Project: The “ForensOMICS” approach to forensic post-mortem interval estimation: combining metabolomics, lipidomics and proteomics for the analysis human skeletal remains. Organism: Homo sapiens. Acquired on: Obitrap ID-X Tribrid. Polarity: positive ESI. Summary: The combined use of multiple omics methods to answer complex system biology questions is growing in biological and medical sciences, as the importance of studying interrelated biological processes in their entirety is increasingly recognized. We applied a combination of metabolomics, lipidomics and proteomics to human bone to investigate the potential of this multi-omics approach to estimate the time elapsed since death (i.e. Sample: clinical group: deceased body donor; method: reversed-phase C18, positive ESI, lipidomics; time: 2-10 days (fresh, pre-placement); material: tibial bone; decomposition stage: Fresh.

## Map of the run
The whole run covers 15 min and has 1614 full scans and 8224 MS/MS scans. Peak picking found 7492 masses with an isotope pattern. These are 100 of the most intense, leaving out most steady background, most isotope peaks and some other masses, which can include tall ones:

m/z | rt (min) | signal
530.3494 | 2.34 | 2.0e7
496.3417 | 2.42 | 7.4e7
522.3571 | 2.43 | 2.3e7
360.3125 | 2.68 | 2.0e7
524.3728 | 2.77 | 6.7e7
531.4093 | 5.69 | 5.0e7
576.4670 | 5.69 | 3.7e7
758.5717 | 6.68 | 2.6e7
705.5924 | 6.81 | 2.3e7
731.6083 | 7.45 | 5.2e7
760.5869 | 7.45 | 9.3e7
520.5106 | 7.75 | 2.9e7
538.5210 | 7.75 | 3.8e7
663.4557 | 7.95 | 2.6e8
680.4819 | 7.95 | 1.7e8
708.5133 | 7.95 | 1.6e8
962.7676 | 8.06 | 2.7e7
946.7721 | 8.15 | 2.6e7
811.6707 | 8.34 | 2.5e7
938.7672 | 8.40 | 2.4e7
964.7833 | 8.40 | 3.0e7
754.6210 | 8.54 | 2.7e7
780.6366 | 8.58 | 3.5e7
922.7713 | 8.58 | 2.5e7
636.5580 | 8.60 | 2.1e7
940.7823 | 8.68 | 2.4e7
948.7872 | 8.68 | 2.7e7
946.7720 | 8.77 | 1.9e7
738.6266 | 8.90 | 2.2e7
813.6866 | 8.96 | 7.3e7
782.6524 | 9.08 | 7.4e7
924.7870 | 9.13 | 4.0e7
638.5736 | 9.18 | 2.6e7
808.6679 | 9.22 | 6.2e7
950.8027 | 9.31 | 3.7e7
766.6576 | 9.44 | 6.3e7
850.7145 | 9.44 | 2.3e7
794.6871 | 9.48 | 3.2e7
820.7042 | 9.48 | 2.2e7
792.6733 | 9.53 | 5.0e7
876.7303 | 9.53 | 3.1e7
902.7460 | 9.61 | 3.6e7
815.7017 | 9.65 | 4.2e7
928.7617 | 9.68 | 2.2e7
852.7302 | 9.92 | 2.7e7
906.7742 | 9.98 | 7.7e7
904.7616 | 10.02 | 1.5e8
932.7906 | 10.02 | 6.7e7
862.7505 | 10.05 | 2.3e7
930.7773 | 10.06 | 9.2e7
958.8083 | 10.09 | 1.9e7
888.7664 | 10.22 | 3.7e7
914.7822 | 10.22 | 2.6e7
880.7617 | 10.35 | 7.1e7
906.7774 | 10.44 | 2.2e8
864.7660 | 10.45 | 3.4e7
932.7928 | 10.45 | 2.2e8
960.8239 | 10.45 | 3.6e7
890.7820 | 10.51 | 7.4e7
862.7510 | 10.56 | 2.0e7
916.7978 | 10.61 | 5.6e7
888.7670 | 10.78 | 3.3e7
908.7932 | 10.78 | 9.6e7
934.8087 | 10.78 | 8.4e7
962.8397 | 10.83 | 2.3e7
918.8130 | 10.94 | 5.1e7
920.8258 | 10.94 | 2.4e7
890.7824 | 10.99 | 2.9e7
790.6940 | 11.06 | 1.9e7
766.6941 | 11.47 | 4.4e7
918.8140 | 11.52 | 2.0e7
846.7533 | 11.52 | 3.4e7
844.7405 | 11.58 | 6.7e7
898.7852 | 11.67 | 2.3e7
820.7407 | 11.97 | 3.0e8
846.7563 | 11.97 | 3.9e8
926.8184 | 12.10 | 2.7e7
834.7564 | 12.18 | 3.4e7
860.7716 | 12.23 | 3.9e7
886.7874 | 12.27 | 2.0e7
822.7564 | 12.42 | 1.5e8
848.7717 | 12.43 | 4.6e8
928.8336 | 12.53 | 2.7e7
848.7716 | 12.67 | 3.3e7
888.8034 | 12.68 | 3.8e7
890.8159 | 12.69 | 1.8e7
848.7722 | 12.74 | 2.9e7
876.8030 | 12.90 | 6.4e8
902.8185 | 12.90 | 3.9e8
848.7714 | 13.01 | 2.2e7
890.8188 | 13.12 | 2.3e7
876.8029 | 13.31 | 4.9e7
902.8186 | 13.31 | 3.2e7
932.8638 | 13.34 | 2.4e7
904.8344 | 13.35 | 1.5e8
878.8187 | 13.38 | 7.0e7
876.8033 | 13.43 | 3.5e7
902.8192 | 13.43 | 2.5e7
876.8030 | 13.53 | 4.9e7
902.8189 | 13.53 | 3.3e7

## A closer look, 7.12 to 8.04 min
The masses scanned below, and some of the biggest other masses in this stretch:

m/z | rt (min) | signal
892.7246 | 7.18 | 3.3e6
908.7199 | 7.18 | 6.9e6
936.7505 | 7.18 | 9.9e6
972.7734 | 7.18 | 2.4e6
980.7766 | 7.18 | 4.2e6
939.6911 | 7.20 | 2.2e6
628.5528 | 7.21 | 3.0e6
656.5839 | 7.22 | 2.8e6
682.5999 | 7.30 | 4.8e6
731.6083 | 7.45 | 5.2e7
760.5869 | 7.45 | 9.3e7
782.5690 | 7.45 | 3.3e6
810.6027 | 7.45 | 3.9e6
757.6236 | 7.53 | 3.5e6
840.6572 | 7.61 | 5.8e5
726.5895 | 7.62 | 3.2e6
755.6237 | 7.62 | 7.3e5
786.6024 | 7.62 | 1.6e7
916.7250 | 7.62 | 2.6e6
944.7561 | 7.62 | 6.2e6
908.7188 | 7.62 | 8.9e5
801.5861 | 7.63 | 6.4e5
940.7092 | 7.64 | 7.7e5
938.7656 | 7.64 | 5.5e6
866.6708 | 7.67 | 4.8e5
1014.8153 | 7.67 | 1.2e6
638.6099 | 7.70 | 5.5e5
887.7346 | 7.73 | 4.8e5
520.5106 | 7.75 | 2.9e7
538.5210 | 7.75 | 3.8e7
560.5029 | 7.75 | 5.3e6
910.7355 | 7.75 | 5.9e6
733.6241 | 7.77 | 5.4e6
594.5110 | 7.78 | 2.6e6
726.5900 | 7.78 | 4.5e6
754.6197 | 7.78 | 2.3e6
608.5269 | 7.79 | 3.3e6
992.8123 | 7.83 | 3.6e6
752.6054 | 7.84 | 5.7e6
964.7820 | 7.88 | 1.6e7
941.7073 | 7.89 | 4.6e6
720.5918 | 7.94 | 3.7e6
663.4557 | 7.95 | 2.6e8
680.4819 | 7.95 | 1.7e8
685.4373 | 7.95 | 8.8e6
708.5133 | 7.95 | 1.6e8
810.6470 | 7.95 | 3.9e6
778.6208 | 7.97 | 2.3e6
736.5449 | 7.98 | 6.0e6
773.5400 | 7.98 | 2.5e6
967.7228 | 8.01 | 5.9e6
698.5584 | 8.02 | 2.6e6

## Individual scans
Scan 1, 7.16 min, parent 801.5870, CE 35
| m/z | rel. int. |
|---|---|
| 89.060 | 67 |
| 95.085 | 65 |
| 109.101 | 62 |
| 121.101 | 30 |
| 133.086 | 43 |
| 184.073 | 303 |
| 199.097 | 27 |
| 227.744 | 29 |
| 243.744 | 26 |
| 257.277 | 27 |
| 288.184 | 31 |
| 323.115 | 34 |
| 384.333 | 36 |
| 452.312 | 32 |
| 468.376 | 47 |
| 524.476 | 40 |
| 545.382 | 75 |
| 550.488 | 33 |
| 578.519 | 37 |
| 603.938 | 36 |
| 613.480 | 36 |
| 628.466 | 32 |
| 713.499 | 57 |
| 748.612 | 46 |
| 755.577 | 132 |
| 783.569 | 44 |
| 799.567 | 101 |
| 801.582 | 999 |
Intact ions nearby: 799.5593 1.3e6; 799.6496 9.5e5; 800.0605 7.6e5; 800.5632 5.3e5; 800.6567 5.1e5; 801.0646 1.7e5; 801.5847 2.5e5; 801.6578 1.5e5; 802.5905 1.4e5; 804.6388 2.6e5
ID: By mass alone: 121.101 C9H13+, 109.101 C8H13+, 95.085 C7H11+, 89.060 C4H9O2+. Often a marker: 89.060 (polyethylene glycol unit); isomers are possible. The spectrum may be mixed.

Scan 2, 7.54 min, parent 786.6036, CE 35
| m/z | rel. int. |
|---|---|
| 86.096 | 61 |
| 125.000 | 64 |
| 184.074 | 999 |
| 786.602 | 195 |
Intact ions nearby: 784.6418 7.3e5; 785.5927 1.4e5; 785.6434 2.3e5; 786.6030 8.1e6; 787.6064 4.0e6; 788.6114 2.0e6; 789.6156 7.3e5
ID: Ion formula C44H85NO8P+; adduct and structure open. Confidence 1.00. Class: Glycerophospholipids.

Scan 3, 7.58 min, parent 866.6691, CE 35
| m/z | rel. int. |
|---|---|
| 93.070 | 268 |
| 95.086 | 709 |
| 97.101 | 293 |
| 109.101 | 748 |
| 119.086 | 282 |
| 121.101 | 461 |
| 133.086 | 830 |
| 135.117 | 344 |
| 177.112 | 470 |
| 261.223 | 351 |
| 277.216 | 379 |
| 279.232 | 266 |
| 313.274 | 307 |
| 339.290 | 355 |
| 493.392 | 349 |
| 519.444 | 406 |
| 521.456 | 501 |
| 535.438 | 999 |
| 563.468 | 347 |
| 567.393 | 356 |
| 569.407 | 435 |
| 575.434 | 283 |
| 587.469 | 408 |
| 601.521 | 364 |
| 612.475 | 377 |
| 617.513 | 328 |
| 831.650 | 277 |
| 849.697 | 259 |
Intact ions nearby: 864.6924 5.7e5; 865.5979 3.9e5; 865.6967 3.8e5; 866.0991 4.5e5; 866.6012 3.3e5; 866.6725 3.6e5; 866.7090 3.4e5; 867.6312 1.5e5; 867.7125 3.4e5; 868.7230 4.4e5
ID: By mass alone: 135.117 C10H15+, 121.101 C9H13+, 109.101 C8H13+, 97.101 C7H13+, 95.086 C7H11+. The spectrum may be mixed.

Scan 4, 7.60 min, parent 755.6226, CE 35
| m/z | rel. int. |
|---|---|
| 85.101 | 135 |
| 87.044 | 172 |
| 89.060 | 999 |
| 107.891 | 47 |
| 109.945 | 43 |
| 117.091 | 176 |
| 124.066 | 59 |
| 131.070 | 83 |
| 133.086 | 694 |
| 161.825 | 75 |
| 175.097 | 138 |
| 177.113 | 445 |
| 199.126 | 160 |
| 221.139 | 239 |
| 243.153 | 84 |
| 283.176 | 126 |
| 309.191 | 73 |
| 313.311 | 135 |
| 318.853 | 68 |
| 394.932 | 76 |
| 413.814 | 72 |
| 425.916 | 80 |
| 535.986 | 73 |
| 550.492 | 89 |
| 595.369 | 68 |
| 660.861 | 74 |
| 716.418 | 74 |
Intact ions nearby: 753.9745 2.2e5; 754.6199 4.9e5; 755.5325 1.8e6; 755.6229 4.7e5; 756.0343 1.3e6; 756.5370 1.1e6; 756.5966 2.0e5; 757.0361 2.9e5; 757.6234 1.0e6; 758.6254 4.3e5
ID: Ion formula probably C44H84NO8+. What was isolated is the M+1 isotope of that ion. Confidence 0.66. The spectrum may be mixed.

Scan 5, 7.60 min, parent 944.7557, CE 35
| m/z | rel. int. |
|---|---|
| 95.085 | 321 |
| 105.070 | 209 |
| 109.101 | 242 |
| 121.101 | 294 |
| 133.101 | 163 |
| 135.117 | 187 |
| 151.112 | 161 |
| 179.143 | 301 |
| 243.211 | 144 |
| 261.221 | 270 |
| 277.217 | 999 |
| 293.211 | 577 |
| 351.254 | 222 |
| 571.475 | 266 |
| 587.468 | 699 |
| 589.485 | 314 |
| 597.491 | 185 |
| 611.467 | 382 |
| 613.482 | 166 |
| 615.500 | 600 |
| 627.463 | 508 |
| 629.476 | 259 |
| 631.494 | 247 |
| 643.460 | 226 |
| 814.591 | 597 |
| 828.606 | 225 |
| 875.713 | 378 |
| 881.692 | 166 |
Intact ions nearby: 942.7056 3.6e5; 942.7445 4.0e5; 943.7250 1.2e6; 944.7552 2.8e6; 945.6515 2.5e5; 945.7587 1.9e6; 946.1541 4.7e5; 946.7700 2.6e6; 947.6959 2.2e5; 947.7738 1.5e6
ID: C57H102NO9+; most likely C57H98O9 as [M+NH4]+. No structure assigned. Confidence 0.87.

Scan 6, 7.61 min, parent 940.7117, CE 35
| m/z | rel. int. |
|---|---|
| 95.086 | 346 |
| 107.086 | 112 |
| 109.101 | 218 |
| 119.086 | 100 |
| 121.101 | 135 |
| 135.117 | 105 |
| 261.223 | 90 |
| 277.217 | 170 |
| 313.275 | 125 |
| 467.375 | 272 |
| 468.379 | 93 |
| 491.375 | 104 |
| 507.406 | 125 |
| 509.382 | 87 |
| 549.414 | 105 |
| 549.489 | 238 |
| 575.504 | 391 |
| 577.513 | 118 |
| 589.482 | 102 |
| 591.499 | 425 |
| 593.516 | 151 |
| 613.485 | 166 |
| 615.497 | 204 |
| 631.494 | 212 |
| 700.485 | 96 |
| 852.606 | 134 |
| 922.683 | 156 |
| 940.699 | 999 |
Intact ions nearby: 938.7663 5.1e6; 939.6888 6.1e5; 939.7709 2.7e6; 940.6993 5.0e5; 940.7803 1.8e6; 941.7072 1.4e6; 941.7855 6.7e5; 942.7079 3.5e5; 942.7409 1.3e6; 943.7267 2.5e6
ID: By mass alone: 135.117 C10H15+, 121.101 C9H13+, 109.101 C8H13+, 107.086 C8H11+, 95.086 C7H11+.

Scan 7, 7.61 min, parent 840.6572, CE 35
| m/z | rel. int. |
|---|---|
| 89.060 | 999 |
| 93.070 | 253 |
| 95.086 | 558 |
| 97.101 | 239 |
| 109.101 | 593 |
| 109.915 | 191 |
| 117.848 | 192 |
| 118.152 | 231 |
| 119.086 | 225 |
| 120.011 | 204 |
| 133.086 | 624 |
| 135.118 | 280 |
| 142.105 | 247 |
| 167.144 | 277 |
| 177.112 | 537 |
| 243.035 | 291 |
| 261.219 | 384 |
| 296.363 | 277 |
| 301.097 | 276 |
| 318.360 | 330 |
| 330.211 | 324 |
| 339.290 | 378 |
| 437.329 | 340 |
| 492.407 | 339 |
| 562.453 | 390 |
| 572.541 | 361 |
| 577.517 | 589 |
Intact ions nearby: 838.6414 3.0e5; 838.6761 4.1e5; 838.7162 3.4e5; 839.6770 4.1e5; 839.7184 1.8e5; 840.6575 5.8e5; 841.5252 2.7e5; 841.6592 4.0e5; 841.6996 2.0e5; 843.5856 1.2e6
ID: By mass alone: 135.118 C10H15+, 109.101 C8H13+, 95.086 C7H11+, 93.070 C7H9+, 89.060 C4H9O2+. Often a marker: 89.060 (polyethylene glycol unit); isomers are possible.

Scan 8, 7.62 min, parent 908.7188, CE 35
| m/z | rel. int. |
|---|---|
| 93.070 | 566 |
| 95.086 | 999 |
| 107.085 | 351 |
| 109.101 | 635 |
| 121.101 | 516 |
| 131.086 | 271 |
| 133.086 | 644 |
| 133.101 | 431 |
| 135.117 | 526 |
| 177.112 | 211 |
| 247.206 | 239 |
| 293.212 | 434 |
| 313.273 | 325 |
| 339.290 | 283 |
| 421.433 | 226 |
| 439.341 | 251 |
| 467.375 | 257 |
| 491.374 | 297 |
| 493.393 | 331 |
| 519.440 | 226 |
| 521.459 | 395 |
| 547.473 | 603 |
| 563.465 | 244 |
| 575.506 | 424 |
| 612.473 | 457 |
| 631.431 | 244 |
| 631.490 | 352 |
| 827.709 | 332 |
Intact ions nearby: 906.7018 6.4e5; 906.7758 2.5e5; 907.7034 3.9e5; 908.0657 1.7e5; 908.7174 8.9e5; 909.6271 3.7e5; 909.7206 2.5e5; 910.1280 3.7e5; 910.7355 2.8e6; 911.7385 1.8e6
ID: By mass alone: 135.117 C10H15+, 121.101 C9H13+, 109.101 C8H13+, 95.086 C7H11+, 93.070 C7H9+.

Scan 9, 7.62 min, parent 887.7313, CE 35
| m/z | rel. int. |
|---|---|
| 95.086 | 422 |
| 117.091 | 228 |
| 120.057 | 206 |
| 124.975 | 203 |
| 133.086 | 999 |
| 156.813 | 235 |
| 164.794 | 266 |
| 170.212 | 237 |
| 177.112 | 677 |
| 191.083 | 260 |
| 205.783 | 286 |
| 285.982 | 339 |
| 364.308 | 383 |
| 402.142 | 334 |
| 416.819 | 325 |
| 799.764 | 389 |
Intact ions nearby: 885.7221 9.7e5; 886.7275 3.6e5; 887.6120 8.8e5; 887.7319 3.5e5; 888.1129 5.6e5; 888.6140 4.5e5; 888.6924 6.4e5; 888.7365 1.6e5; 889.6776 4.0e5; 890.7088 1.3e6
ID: By mass alone: 117.091 C6H13O2+, 95.086 C7H11+. The spectrum may be mixed.

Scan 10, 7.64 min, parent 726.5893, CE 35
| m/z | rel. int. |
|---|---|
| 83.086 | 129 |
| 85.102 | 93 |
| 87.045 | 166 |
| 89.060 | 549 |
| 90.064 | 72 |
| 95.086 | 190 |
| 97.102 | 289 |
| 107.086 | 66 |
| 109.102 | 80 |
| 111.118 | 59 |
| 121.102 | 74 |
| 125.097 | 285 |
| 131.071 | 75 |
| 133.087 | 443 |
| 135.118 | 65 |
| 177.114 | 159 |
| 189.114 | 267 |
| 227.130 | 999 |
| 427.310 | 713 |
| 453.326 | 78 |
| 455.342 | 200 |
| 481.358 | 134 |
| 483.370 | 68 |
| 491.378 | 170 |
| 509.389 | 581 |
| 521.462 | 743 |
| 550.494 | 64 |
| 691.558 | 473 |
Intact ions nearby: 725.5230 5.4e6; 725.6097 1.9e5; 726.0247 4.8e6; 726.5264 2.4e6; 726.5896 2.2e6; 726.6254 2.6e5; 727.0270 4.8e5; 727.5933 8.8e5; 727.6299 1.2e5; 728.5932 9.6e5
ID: Ion formula probably C42H80NO8+. The spectrum may be mixed.

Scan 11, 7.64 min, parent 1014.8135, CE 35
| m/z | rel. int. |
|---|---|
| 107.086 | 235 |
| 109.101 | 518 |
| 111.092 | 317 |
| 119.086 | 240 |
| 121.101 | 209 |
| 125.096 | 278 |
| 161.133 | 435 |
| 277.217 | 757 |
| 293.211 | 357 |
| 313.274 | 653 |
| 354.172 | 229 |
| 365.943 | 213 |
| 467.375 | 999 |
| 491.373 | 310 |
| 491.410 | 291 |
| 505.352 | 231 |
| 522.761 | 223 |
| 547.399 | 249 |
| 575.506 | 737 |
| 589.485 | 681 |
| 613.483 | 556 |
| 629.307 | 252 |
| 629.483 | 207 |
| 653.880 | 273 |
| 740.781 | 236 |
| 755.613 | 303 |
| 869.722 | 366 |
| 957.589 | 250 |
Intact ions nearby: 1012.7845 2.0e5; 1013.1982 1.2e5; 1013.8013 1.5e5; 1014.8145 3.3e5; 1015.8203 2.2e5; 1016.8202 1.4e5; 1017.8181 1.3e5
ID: By mass alone: 161.133 C12H17+, 125.096 C8H13O+, 119.086 C9H11+, 111.092 C6H11N2+, 109.101 C8H13+.

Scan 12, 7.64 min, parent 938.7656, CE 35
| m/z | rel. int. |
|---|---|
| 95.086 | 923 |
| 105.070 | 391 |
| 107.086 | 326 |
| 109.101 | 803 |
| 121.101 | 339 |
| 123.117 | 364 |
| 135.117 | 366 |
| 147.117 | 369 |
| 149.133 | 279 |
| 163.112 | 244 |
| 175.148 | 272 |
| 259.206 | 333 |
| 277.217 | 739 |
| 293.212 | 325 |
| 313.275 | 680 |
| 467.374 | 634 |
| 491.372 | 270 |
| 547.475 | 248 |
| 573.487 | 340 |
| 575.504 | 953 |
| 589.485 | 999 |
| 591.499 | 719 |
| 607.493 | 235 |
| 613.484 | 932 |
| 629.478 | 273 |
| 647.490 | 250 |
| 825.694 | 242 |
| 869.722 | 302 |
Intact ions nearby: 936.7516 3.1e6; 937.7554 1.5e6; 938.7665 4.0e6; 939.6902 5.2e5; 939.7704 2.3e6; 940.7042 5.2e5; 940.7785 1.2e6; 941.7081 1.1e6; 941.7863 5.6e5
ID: By mass alone: 147.117 C11H15+, 135.117 C10H15+, 109.101 C8H13+, 105.070 C8H9+, 95.086 C7H11+.

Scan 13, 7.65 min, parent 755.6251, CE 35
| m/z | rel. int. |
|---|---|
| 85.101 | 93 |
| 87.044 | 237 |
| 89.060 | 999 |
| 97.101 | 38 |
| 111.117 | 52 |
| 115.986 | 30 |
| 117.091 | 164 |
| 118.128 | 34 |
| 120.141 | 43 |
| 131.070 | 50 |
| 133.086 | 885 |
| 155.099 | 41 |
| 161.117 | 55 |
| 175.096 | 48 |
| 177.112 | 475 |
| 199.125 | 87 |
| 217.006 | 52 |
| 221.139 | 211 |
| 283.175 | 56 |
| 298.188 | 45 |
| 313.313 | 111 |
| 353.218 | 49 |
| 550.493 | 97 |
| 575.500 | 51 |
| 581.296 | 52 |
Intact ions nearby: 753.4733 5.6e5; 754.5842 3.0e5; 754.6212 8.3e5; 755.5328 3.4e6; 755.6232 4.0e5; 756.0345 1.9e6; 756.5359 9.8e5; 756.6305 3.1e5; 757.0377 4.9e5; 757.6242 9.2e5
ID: C44H84NO8+; most likely C44H80O8 as [M+NH4]+. No structure assigned. What was isolated is the M+1 isotope of that ion. Confidence 0.70. The spectrum may be mixed.

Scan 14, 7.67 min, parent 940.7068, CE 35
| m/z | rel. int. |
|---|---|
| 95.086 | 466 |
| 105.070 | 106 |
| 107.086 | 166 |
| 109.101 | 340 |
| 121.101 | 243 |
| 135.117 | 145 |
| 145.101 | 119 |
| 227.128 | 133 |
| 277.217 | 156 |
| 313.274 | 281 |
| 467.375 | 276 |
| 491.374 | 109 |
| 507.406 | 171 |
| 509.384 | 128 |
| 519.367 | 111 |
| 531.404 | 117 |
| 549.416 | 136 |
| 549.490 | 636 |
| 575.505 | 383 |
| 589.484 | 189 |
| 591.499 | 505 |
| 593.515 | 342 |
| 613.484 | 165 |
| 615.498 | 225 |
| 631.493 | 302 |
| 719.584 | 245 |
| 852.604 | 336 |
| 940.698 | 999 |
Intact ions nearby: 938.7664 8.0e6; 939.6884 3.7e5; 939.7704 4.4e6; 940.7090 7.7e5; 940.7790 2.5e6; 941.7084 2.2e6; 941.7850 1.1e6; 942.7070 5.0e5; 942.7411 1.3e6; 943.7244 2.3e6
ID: By mass alone: 135.117 C10H15+, 121.101 C9H13+, 109.101 C8H13+, 107.086 C8H11+, 95.086 C7H11+. The spectrum may be mixed.

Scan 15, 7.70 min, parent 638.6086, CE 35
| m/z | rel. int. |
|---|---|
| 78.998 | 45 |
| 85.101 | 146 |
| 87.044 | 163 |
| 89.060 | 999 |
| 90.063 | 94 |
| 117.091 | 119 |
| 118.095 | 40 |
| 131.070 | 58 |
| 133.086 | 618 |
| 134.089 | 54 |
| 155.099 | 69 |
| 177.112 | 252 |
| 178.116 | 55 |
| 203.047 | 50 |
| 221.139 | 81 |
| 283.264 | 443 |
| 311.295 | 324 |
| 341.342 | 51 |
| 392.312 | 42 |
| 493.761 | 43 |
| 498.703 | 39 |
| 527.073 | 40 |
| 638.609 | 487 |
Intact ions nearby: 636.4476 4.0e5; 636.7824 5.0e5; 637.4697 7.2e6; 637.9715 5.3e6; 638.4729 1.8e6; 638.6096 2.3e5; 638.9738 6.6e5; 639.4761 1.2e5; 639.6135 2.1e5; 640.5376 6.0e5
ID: Ion formula C40H80NO4+; adduct and structure open. A better scan would help confirm this. Confidence 0.90. The spectrum may be mixed.

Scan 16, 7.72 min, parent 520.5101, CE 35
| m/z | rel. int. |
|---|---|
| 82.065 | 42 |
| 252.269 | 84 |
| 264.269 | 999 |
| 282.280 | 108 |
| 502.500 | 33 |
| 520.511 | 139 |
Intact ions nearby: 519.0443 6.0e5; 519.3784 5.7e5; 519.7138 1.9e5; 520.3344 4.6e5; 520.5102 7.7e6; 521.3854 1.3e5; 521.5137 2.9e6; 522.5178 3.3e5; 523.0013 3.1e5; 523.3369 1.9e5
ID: Ion formula C34H66NO2+; adduct and structure open. Confidence 1.00. Class: Sphingolipids.

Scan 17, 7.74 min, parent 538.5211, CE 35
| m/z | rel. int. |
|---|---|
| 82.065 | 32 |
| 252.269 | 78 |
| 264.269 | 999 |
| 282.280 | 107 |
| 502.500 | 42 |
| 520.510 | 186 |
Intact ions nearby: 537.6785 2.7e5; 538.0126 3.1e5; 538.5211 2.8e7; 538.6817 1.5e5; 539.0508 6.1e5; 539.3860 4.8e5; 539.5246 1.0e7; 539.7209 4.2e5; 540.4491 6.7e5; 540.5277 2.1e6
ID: [M+H]+ of Cer 18:1;O2/16:0, C34H67NO3 (rule-based lipid annotation).

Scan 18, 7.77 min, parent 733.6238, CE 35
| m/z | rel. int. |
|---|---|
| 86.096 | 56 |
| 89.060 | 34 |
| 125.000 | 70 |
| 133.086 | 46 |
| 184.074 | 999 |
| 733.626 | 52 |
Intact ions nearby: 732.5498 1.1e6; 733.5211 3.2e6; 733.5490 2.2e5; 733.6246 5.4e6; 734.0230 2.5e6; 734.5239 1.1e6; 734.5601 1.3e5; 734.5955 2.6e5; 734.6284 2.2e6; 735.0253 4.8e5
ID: C41H86N2O6P+; most likely C41H85N2O6P as [M+H]+. No structure assigned. Confidence 0.91. Class: Sphingolipids.

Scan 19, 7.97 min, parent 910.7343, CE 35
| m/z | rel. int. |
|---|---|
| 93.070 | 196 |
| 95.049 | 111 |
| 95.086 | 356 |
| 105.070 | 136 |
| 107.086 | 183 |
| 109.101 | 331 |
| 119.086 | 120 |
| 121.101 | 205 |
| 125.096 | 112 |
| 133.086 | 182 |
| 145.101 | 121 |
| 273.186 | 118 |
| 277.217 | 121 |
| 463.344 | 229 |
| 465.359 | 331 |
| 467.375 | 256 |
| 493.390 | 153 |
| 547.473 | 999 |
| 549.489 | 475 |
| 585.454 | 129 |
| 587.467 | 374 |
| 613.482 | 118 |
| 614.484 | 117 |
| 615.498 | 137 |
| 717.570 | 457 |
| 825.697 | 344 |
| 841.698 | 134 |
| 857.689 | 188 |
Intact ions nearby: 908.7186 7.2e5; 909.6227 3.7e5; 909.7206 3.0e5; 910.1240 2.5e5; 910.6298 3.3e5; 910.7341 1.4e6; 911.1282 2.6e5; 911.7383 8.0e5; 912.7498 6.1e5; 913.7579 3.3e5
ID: By mass alone: 121.101 C9H13+, 109.101 C8H13+, 107.086 C8H11+, 95.086 C7H11+, 93.070 C7H9+.

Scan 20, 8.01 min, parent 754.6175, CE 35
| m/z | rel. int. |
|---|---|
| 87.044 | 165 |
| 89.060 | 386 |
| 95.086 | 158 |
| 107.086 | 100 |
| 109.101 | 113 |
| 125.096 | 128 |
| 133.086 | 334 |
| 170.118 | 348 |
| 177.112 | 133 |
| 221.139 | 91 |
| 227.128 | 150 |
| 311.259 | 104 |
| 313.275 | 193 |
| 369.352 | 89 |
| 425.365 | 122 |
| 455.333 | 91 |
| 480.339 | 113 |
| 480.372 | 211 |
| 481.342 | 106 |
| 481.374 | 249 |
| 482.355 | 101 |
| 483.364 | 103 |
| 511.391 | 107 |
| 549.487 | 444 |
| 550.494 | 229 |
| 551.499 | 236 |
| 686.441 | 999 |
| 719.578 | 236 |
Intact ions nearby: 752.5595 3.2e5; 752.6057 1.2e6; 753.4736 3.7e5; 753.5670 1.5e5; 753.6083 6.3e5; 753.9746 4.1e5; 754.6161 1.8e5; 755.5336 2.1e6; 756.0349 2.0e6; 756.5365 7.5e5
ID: By mass alone: 170.118 C9H16NO2+, 125.096 C8H13O+, 95.086 C7H11+, 89.060 C4H9O2+, 87.044 C4H7O2+. Often a marker: 89.060 (polyethylene glycol unit); isomers are possible. The spectrum may be mixed.

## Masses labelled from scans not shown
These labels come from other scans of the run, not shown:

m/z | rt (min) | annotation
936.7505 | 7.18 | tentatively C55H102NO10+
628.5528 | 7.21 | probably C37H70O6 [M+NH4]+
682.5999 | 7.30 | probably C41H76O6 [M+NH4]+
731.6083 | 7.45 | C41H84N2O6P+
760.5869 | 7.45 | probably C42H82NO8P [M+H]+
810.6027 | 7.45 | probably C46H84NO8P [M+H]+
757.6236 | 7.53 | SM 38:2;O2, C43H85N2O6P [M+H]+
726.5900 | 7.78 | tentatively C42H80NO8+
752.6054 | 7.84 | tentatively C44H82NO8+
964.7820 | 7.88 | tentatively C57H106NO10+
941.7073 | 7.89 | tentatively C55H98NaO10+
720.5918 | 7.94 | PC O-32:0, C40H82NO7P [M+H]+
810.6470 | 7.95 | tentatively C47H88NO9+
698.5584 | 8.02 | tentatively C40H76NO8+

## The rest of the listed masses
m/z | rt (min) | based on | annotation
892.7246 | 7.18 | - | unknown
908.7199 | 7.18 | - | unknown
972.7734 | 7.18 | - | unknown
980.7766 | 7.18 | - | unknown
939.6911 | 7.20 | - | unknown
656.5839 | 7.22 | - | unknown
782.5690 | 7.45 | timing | probably [M+Na]+ of the molecule that gives 760.5869 (C42H82NO8P)
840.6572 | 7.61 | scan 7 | unknown
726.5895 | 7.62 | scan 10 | tentatively C42H80NO8+ (the spectrum may be mixed)
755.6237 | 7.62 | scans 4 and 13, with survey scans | probably an isotope peak of 754.6205
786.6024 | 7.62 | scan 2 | C44H85NO8P+
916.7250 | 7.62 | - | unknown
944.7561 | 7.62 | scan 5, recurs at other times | probably C57H98O9 [M+NH4]+ (perhaps background, or a peak's tail)
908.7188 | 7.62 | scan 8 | unknown
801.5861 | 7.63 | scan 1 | unknown
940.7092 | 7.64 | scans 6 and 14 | unknown
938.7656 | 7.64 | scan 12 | unknown
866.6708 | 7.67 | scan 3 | unknown
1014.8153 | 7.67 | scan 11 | unknown
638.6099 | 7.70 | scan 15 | probably C40H80NO4+ (the spectrum may be mixed)
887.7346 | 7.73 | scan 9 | unknown
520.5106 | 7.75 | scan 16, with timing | probably [M+H-H2O]+ of the molecule that gives 538.5210 (Cer 18:1;O2/16:0)
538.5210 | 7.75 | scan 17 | Cer 18:1;O2/16:0, C34H67NO3 [M+H]+
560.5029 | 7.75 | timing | probably [M+Na]+ of the molecule that gives 538.5210 (Cer 18:1;O2/16:0)
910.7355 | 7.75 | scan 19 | unknown
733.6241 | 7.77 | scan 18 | probably C41H85N2O6P [M+H]+
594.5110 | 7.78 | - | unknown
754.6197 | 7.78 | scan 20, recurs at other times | unknown (perhaps background, or a peak's tail)
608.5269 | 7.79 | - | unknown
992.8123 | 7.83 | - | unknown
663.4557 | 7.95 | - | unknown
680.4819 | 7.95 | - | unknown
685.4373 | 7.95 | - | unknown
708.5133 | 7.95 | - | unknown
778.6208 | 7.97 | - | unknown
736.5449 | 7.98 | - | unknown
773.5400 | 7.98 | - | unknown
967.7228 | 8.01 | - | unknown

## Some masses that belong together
- At 7.45 min, 2 masses probably come from one molecule, C42H82NO8P: 760.5869 [M+H]+ and 782.5690 [M+Na]+.
- At 7.75 min, 3 masses probably come from one molecule, Cer 18:1;O2/16:0 (C34H67NO3): 538.5210 [M+H]+, 560.5029 [M+Na]+ and 520.5106 [M+H-H2O]+.